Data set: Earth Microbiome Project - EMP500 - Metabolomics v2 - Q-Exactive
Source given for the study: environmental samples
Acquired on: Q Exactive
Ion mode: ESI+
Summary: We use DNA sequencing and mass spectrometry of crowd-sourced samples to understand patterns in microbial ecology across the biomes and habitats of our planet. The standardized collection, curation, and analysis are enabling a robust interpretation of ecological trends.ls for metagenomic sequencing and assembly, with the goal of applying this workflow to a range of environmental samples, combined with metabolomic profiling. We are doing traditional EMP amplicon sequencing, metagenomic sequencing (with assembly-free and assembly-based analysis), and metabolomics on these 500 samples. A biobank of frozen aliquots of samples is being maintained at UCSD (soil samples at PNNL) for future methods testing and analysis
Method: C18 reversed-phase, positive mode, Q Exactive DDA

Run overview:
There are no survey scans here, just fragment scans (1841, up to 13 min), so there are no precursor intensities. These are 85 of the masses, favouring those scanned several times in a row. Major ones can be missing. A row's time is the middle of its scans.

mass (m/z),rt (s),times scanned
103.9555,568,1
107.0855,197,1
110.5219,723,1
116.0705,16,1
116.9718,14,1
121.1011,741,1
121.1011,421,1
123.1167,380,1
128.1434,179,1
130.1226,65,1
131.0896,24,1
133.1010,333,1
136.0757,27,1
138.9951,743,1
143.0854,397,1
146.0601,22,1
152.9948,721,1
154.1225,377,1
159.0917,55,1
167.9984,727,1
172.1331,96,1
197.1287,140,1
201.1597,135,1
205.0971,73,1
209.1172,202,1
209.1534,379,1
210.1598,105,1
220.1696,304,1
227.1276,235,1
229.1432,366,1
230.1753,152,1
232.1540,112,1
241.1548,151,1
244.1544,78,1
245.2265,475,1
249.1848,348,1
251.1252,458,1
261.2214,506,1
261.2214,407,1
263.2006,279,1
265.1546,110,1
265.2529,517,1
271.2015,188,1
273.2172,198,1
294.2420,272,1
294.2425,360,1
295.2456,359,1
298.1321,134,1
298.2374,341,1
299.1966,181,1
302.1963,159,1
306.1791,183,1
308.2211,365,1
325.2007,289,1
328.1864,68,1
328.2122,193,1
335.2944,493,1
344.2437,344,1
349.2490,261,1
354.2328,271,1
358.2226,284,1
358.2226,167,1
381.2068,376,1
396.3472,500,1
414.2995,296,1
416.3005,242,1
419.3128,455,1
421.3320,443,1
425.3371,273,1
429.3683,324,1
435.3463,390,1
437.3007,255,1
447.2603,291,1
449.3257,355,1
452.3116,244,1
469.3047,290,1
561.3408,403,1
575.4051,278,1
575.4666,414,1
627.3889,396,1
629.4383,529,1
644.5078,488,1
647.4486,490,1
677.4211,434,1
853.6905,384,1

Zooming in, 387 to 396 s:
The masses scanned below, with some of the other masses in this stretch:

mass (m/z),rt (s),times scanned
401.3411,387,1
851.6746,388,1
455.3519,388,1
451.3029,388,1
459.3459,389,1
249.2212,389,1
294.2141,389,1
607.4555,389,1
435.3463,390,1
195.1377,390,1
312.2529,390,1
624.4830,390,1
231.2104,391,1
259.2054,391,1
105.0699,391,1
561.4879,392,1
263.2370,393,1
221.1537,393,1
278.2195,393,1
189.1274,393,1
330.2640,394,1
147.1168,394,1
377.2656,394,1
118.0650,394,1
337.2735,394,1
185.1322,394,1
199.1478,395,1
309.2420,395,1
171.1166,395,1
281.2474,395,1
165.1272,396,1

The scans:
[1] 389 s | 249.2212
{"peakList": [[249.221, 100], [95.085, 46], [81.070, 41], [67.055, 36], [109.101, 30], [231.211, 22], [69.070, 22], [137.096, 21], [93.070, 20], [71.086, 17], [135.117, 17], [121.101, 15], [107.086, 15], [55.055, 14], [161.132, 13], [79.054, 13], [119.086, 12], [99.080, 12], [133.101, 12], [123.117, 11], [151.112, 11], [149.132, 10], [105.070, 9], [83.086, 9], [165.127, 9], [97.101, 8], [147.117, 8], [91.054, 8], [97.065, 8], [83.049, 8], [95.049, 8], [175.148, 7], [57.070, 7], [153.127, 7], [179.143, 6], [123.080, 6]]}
Ion formula C17H29O+; adduct and structure open.
Peak assignments: 55.055: C4H7+; 57.070: C4H9+; 67.055: C5H7+; 69.070: C5H9+; 71.086: C5H11+; 79.054: C6H7+; 81.070: C6H9+; 83.049: C5H7O+; 83.086: C6H11+; 91.054: C7H7+; 93.070: C7H9+; 95.049: C6H7O+; 95.085: C7H11+; 97.065: C6H9O+; 97.101: C7H13+; 99.080: C6H11O+; 105.070: C8H9+; 107.086: C8H11+; 109.101: C8H13+; 119.086: C9H11+; 123.080: C8H11O+; 123.117: C9H15+; 135.117: C10H15+; 137.096: C9H13O+; 147.117: C11H15+; 149.132: C11H17+; 151.112: C10H15O+ loss of C7H14; 153.127: C10H17O+ loss of C7H12; 161.132: C12H17+ loss of C5H12O; 165.127: C11H17O+ loss of C6H12; 175.148: C13H19+ loss of C4H10O; 179.143: C12H19O+ loss of C5H10; 231.211: C17H27+ loss of H2O; 249.221: C17H29O+ (precursor)

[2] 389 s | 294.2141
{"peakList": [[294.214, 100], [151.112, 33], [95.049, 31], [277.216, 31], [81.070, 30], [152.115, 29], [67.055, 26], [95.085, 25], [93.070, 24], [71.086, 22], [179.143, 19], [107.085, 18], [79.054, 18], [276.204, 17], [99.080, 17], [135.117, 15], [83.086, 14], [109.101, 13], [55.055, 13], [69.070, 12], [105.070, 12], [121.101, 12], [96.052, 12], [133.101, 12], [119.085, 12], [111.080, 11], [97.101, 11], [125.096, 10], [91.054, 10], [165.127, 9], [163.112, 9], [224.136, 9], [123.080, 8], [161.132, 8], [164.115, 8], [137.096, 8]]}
Ion formula C18H29O3+; adduct and structure open. Class: Fatty Acyls. The selected precursor is its M+1 isotope peak.

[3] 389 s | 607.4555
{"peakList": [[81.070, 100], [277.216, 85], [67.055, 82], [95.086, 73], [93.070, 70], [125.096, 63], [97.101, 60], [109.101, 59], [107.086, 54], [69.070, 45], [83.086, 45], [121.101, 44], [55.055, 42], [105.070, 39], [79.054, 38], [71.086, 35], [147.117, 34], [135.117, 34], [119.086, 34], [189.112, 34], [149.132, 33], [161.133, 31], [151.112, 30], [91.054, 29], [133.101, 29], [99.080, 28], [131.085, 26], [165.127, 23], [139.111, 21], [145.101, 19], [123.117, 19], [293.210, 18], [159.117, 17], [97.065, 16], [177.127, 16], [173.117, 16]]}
Tentative composition C36H63O7+. Another ion of the same compound would help confirm this.
Peak assignments: 55.055: C4H7+; 67.055: C5H7+; 69.070: C5H9+; 71.086: C5H11+; 79.054: C6H7+; 81.070: C6H9+; 83.086: C6H11+; 91.054: C7H7+; 93.070: C7H9+; 95.086: C7H11+; 97.065: C6H9O+; 97.101: C7H13+; 99.080: C6H11O+; 105.070: C8H9+; 107.086: C8H11+; 109.101: C8H13+; 119.086: C9H11+; 123.117: C9H15+; 125.096: C8H13O+; 131.085: C10H11+; 135.117: C10H15+; 139.111: C9H15O+; 145.101: C11H13+; 147.117: C11H15+; 149.132: C11H17+; 151.112: C10H15O+; 159.117: C12H15+; 161.133: C12H17+; 165.127: C11H17O+; 173.117: C9H17O3+; 177.127: C12H17O+; 189.112: C9H17O4+; 277.216: C18H29O2+; 293.210: C18H29O3+

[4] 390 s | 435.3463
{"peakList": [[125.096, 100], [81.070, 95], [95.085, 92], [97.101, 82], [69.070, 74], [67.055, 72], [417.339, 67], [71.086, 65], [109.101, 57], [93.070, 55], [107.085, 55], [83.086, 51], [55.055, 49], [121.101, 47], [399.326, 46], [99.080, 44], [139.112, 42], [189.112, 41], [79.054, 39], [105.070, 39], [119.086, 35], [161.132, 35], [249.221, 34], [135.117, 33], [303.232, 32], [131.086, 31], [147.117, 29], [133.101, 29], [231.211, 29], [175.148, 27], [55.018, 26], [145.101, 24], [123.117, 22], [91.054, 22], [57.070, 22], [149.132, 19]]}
Ion formula C27H47O4+; adduct and structure open.
Peak assignments: 55.018: C3H3O+; 55.055: C4H7+; 57.070: C4H9+; 67.055: C5H7+; 69.070: C5H9+; 71.086: C5H11+; 79.054: C6H7+; 81.070: C6H9+; 83.086: C6H11+; 91.054: C7H7+; 93.070: C7H9+; 95.085: C7H11+; 97.101: C7H13+; 99.080: C6H11O+; 105.070: C8H9+; 107.085: C8H11+; 109.101: C8H13+; 119.086: C9H11+; 123.117: C9H15+; 125.096: C8H13O+; 131.086: C10H11+; 135.117: C10H15+; 139.112: C9H15O+; 145.101: C11H13+; 147.117: C11H15+; 149.132: C11H17+; 161.132: C12H17+; 175.148: C13H19+; 189.112: C9H17O4+; 231.211: C17H27+; 249.221: C17H29O+; 303.232: C20H31O2+; 399.326: C27H43O2+ loss of 2 H2O

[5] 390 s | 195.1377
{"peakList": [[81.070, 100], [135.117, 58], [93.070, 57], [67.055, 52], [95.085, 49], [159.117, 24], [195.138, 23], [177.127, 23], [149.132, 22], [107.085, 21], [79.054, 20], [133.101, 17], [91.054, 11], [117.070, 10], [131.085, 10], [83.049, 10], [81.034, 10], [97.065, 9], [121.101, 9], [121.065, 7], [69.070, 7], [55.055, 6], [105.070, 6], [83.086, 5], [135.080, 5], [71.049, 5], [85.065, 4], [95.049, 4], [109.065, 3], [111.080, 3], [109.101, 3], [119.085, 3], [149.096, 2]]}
Ion formula C12H19O2+; adduct and structure open.
Peak assignments: 55.055: C4H7+; 67.055: C5H7+; 69.070: C5H9+; 71.049: C4H7O+; 79.054: C6H7+; 81.034: C5H5O+; 81.070: C6H9+; 83.049: C5H7O+; 83.086: C6H11+; 85.065: C5H9O+; 91.054: C7H7+; 93.070: C7H9+; 95.085: C7H11+; 97.065: C6H9O+ loss of C6H10O; 105.070: C8H9+ loss of C4H10O2; 107.085: C8H11+ loss of C4H8O2; 117.070: C9H9+; 121.065: C8H9O+ loss of C4H10O; 131.085: C10H11+; 135.080: C9H11O+ loss of C3H8O; 135.117: C10H15+ loss of C2H4O2; 149.132: C11H17+ loss of CH2O2; 159.117: C12H15+ loss of 2 H2O; 177.127: C12H17O+ loss of H2O; 195.138: C12H19O2+ (precursor)

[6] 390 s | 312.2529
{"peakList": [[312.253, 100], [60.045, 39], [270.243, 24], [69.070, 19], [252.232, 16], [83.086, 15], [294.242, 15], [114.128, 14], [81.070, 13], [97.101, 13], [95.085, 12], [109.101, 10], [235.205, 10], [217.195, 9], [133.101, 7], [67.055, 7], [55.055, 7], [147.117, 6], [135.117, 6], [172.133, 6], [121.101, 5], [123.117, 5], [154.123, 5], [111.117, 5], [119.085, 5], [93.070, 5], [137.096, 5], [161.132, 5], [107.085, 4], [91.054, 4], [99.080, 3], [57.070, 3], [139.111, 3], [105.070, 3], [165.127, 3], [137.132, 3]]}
Ion formula C18H34NO3+; adduct and structure open.
Peak assignments: 55.055: C4H7+; 57.070: C4H9+; 60.045: C2H6NO+; 67.055: C5H7+; 69.070: C5H9+; 81.070: C6H9+; 83.086: C6H11+; 91.054: C7H7+; 93.070: C7H9+; 95.085: C7H11+; 97.101: C7H13+; 99.080: C6H11O+; 105.070: C8H9+; 107.085: C8H11+; 109.101: C8H13+; 111.117: C8H15+; 114.128: C7H16N+; 119.085: C9H11+; 123.117: C9H15+; 135.117: C10H15+; 137.096: C9H13O+; 137.132: C10H17+; 139.111: C9H15O+; 147.117: C11H15+; 154.123: C9H16NO+; 161.132: C12H17+; 165.127: C11H17O+; 172.133: C9H18NO2+; 217.195: C16H25+; 235.205: C16H27O+ loss of C2H7NO2; 252.232: C16H30NO+ loss of C2H4O2; 270.243: C16H32NO2+ loss of C2H2O; 294.242: C18H32NO2+ loss of H2O; 312.253: C18H34NO3+ (precursor)

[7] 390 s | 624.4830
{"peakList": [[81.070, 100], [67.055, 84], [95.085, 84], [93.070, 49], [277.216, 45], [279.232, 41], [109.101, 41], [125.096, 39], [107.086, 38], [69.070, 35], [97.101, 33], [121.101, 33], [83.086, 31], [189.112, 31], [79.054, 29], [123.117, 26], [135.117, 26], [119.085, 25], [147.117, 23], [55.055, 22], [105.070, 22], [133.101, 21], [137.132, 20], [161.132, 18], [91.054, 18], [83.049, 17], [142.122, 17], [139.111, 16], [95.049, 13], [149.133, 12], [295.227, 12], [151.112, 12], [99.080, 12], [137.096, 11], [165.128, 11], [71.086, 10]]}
Candidate ion formulas, none certain: C36H66NO7+ 0.89. Assuming C36H66NO7+: peaks explained: 295.227 C18H31O3+, 279.232 C18H31O2+, 277.216 C18H29O2+, 189.112 C9H17O4+, 165.128 C11H17O+, 161.132 C12H17+, 151.112 C10H15O+, 149.133 C11H17+, 147.117 C11H15+, 139.111 C9H15O+, 137.132 C10H17+, 137.096 C9H13O+, 135.117 C10H15+, 125.096 C8H13O+, 123.117 C9H15+, 119.085 C9H11+, 109.101 C8H13+, 107.086 C8H11+, 105.070 C8H9+, 99.080 C6H11O+, 97.101 C7H13+, 95.085 C7H11+, 95.049 C6H7O+, 93.070 C7H9+, 91.054 C7H7+, 83.086 C6H11+, 83.049 C5H7O+, 81.070 C6H9+, 79.054 C6H7+, 71.086 C5H11+, 69.070 C5H9+, 67.055 C5H7+, 55.055 C4H7+.

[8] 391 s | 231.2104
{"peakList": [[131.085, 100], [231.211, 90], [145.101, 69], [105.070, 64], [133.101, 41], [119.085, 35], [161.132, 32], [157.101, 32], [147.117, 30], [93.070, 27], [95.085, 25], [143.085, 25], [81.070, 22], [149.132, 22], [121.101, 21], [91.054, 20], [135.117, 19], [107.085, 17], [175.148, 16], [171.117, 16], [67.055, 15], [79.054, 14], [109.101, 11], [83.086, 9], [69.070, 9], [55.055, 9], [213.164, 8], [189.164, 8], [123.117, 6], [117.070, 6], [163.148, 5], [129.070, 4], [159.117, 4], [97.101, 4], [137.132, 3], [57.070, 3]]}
Ion formula C17H27+; adduct and structure open.
Peak assignments: 55.055: C4H7+; 67.055: C5H7+; 69.070: C5H9+; 79.054: C6H7+; 81.070: C6H9+; 83.086: C6H11+; 91.054: C7H7+; 93.070: C7H9+; 95.085: C7H11+; 105.070: C8H9+; 107.085: C8H11+; 109.101: C8H13+; 117.070: C9H9+; 119.085: C9H11+; 123.117: C9H15+; 131.085: C10H11+; 135.117: C10H15+ loss of C7H12; 145.101: C11H13+ loss of C6H14; 147.117: C11H15+ loss of C6H12; 149.132: C11H17+ loss of C6H10; 159.117: C12H15+ loss of C5H12; 161.132: C12H17+ loss of C5H10; 163.148: C12H19+ loss of C5H8; 175.148: C13H19+ loss of C4H8; 189.164: C14H21+ loss of C3H6; 231.211: C17H27+ (precursor)

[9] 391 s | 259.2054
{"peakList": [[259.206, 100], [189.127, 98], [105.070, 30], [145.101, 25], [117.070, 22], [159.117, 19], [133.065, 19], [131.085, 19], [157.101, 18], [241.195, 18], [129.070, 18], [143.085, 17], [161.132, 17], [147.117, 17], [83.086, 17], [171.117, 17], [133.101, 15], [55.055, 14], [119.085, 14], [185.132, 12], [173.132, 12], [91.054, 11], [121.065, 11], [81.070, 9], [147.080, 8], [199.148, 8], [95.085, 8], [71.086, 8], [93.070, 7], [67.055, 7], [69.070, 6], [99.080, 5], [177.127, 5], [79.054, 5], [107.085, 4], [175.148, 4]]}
Ion formula C18H27O+; adduct and structure open.
Peak assignments: 55.055: C4H7+; 67.055: C5H7+; 69.070: C5H9+; 71.086: C5H11+; 79.054: C6H7+; 81.070: C6H9+; 83.086: C6H11+; 91.054: C7H7+; 93.070: C7H9+; 95.085: C7H11+; 99.080: C6H11O+; 105.070: C8H9+; 107.085: C8H11+; 117.070: C9H9+; 119.085: C9H11+; 121.065: C8H9O+; 129.070: C10H9+; 131.085: C10H11+; 133.065: C9H9O+; 143.085: C11H11+; 145.101: C11H13+; 147.080: C10H11O+; 147.117: C11H15+; 157.101: C12H13+; 159.117: C12H15+; 161.132: C12H17+ loss of C6H10O; 171.117: C13H15+ loss of C5H12O; 173.132: C13H17+ loss of C5H10O; 177.127: C12H17O+ loss of C6H10; 185.132: C14H17+ loss of C4H10O; 189.127: C13H17O+ loss of C5H10; 199.148: C15H19+ loss of C3H8O; 241.195: C18H25+ loss of H2O; 259.206: C18H27O+ (precursor)

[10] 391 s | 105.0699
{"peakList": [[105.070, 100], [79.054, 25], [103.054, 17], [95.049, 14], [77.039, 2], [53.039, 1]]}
Ion formula C8H9+; adduct and structure open.

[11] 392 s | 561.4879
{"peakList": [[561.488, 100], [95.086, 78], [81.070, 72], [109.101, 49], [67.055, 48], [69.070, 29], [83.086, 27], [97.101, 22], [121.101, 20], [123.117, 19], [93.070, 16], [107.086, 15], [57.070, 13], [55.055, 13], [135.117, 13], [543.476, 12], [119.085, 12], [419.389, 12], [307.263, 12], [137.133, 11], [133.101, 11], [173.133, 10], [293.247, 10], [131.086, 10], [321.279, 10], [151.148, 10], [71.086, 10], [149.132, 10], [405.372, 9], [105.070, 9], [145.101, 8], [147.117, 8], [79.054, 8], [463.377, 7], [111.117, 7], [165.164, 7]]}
Ion formula C36H65O4+; adduct and structure open.
Peak assignments: 55.055: C4H7+; 57.070: C4H9+; 67.055: C5H7+; 69.070: C5H9+; 71.086: C5H11+; 79.054: C6H7+; 81.070: C6H9+; 83.086: C6H11+; 93.070: C7H9+; 95.086: C7H11+; 97.101: C7H13+; 105.070: C8H9+; 107.086: C8H11+; 109.101: C8H13+; 111.117: C8H15+; 119.085: C9H11+; 123.117: C9H15+; 131.086: C10H11+; 135.117: C10H15+; 137.133: C10H17+; 145.101: C11H13+; 147.117: C11H15+; 149.132: C11H17+; 151.148: C11H19+; 165.164: C12H21+; 173.133: C13H17+; 293.247: C19H33O2+; 307.263: C20H35O2+; 321.279: C21H37O2+; 405.372: C27H49O2+; 419.389: C28H51O2+; 463.377: C29H51O4+ loss of C7H14; 543.476: C36H63O3+ loss of H2O; 561.488: C36H65O4+ (precursor)

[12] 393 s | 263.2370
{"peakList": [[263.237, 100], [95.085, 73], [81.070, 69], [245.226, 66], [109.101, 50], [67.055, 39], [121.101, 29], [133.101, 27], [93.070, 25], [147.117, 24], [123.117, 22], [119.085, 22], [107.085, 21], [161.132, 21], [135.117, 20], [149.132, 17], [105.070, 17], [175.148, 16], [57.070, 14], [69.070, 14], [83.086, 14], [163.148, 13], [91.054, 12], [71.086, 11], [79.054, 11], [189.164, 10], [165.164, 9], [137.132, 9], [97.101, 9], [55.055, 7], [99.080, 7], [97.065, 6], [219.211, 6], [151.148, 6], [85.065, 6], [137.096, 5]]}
Ion formula C18H31O+; adduct and structure open. Class: Fatty Acyls.
Peak assignments: 55.055: C4H7+; 57.070: C4H9+; 67.055: C5H7+; 69.070: C5H9+; 71.086: C5H11+; 79.054: C6H7+; 81.070: C6H9+; 83.086: C6H11+; 85.065: C5H9O+; 91.054: C7H7+; 93.070: C7H9+; 95.085: C7H11+; 97.065: C6H9O+; 97.101: C7H13+; 99.080: C6H11O+; 105.070: C8H9+; 107.085: C8H11+; 109.101: C8H13+; 119.085: C9H11+; 123.117: C9H15+; 135.117: C10H15+; 137.096: C9H13O+; 137.132: C10H17+; 147.117: C11H15+; 149.132: C11H17+; 151.148: C11H19+; 161.132: C12H17+; 163.148: C12H19+; 165.164: C12H21+ loss of C6H10O; 175.148: C13H19+ loss of C5H12O; 189.164: C14H21+ loss of C4H10O; 219.211: C16H27+ loss of C2H4O; 245.226: C18H29+ loss of H2O; 263.237: C18H31O+ (precursor)

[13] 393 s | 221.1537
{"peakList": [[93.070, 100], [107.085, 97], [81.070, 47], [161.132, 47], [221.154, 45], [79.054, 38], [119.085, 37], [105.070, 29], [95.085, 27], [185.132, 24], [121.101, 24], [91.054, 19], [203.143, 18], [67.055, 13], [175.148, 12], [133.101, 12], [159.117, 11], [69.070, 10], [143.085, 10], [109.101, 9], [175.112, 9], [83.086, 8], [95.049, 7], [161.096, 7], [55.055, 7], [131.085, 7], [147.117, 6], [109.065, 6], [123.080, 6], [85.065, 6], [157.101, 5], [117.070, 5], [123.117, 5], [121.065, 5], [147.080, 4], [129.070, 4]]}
Ion formula C14H21O2+; adduct and structure open.
Peak assignments: 55.055: C4H7+; 67.055: C5H7+; 69.070: C5H9+; 79.054: C6H7+; 81.070: C6H9+; 83.086: C6H11+; 85.065: C5H9O+; 91.054: C7H7+; 93.070: C7H9+; 95.049: C6H7O+; 95.085: C7H11+; 105.070: C8H9+; 107.085: C8H11+; 109.065: C7H9O+; 109.101: C8H13+; 117.070: C9H9+; 119.085: C9H11+; 121.065: C8H9O+; 123.080: C8H11O+ loss of C6H10O; 123.117: C9H15+ loss of C5H6O2; 131.085: C10H11+ loss of C4H10O2; 143.085: C11H11+; 147.080: C10H11O+ loss of C4H10O; 147.117: C11H15+ loss of C3H6O2; 157.101: C12H13+; 159.117: C12H15+ loss of C2H6O2; 161.096: C11H13O+ loss of C3H8O; 161.132: C12H17+ loss of C2H4O2; 175.112: C12H15O+ loss of C2H6O; 175.148: C13H19+ loss of CH2O2; 185.132: C14H17+ loss of 2 H2O; 203.143: C14H19O+ loss of H2O; 221.154: C14H21O2+ (precursor)

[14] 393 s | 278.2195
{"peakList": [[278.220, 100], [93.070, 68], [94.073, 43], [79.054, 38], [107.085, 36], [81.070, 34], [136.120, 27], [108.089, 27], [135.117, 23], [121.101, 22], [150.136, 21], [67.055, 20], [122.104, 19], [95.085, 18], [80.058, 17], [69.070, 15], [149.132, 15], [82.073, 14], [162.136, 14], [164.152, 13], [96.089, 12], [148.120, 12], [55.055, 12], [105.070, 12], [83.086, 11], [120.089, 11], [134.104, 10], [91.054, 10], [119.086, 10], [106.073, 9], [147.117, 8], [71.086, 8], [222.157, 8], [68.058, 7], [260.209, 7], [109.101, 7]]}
Ion formula C18H29O2+; adduct and structure open. The selected precursor is its M+1 isotope peak.

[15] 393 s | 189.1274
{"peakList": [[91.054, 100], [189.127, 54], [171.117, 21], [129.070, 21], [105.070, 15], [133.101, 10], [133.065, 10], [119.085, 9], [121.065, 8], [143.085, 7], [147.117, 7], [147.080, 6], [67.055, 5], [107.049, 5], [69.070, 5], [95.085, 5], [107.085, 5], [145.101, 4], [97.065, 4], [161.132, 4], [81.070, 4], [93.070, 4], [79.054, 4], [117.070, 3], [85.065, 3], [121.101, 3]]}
Ion formula C13H17O+; adduct and structure open.
Peak assignments: 67.055: C5H7+; 69.070: C5H9+; 91.054: C7H7+ loss of C6H10O; 95.085: C7H11+ loss of C6H6O; 97.065: C6H9O+ loss of C7H8; 105.070: C8H9+ loss of C5H8O; 107.049: C7H7O+ loss of C6H10; 107.085: C8H11+ loss of C5H6O; 119.085: C9H11+ loss of C4H6O; 121.065: C8H9O+ loss of C5H8; 129.070: C10H9+ loss of C3H8O; 133.065: C9H9O+ loss of C4H8; 143.085: C11H11+ loss of C2H6O; 145.101: C11H13+ loss of C2H4O; 147.080: C10H11O+ loss of C3H6; 147.117: C11H15+ loss of C2H2O; 161.132: C12H17+ loss of CO; 171.117: C13H15+ loss of H2O; 189.127: C13H17O+ (precursor)

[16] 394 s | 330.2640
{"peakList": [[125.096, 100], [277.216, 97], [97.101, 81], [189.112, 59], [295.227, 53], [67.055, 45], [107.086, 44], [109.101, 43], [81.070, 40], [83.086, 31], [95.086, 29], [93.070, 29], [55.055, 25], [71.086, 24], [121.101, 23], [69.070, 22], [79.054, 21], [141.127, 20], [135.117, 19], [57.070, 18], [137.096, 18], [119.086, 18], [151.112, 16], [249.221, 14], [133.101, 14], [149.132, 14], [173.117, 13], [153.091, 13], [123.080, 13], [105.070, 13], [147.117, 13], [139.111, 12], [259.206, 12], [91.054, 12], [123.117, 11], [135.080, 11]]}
Ion formula C18H36NO4+; adduct and structure open. Class: Fatty Acyls.
Peak assignments: 55.055: C4H7+; 57.070: C4H9+; 67.055: C5H7+; 69.070: C5H9+; 71.086: C5H11+; 79.054: C6H7+; 81.070: C6H9+; 83.086: C6H11+; 91.054: C7H7+; 93.070: C7H9+; 95.086: C7H11+; 97.101: C7H13+; 105.070: C8H9+; 107.086: C8H11+; 109.101: C8H13+; 119.086: C9H11+; 123.080: C8H11O+; 123.117: C9H15+; 125.096: C8H13O+; 135.080: C9H11O+; 135.117: C10H15+; 137.096: C9H13O+; 139.111: C9H15O+; 141.127: C9H17O+; 147.117: C11H15+; 149.132: C11H17+; 151.112: C10H15O+; 153.091: C9H13O2+; 173.117: C9H17O3+; 189.112: C9H17O4+; 249.221: C17H29O+; 259.206: C18H27O+; 277.216: C18H29O2+ loss of 2 H2O + NH3; 295.227: C18H31O3+ loss of H2O + NH3

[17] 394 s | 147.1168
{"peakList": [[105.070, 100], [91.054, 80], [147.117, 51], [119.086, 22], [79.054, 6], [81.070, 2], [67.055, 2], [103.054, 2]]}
Ion formula C11H15+; adduct and structure open.
Peak assignments: 79.054: C6H7+ loss of C5H8; 91.054: C7H7+ loss of C4H8; 105.070: C8H9+ loss of C3H6; 119.086: C9H11+ loss of C2H4; 147.117: C11H15+ (precursor)

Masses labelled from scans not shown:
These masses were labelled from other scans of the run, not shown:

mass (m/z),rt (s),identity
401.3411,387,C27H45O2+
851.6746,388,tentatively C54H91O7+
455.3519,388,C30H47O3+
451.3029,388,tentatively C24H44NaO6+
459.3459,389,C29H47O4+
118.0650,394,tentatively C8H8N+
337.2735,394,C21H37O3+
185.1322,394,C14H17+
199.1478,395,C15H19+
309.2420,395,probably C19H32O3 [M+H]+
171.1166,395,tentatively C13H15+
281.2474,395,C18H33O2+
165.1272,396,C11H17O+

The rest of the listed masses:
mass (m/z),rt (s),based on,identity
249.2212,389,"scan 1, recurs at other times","C17H29O+ (perhaps background, or a peak's tail)"
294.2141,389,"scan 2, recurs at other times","perhaps an isotope peak of C18H29O3+ (perhaps background, or a peak's tail)"
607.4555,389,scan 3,tentatively C36H63O7+
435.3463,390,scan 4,C27H47O4+
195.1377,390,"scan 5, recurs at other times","C12H19O2+ (perhaps background, or a peak's tail)"
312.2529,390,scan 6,C18H34NO3+
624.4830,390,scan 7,unassigned
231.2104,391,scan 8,C17H27+
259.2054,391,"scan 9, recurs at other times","C18H27O+ (perhaps background, or a peak's tail)"
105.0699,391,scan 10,probably C8H9+
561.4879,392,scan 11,C36H65O4+
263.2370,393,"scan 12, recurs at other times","C18H31O+ (perhaps background, or a peak's tail)"
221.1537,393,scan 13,C14H21O2+
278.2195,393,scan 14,perhaps an isotope peak of C18H29O2+
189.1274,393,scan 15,C13H17O+
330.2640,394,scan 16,C18H36NO4+
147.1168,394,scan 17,C11H15+
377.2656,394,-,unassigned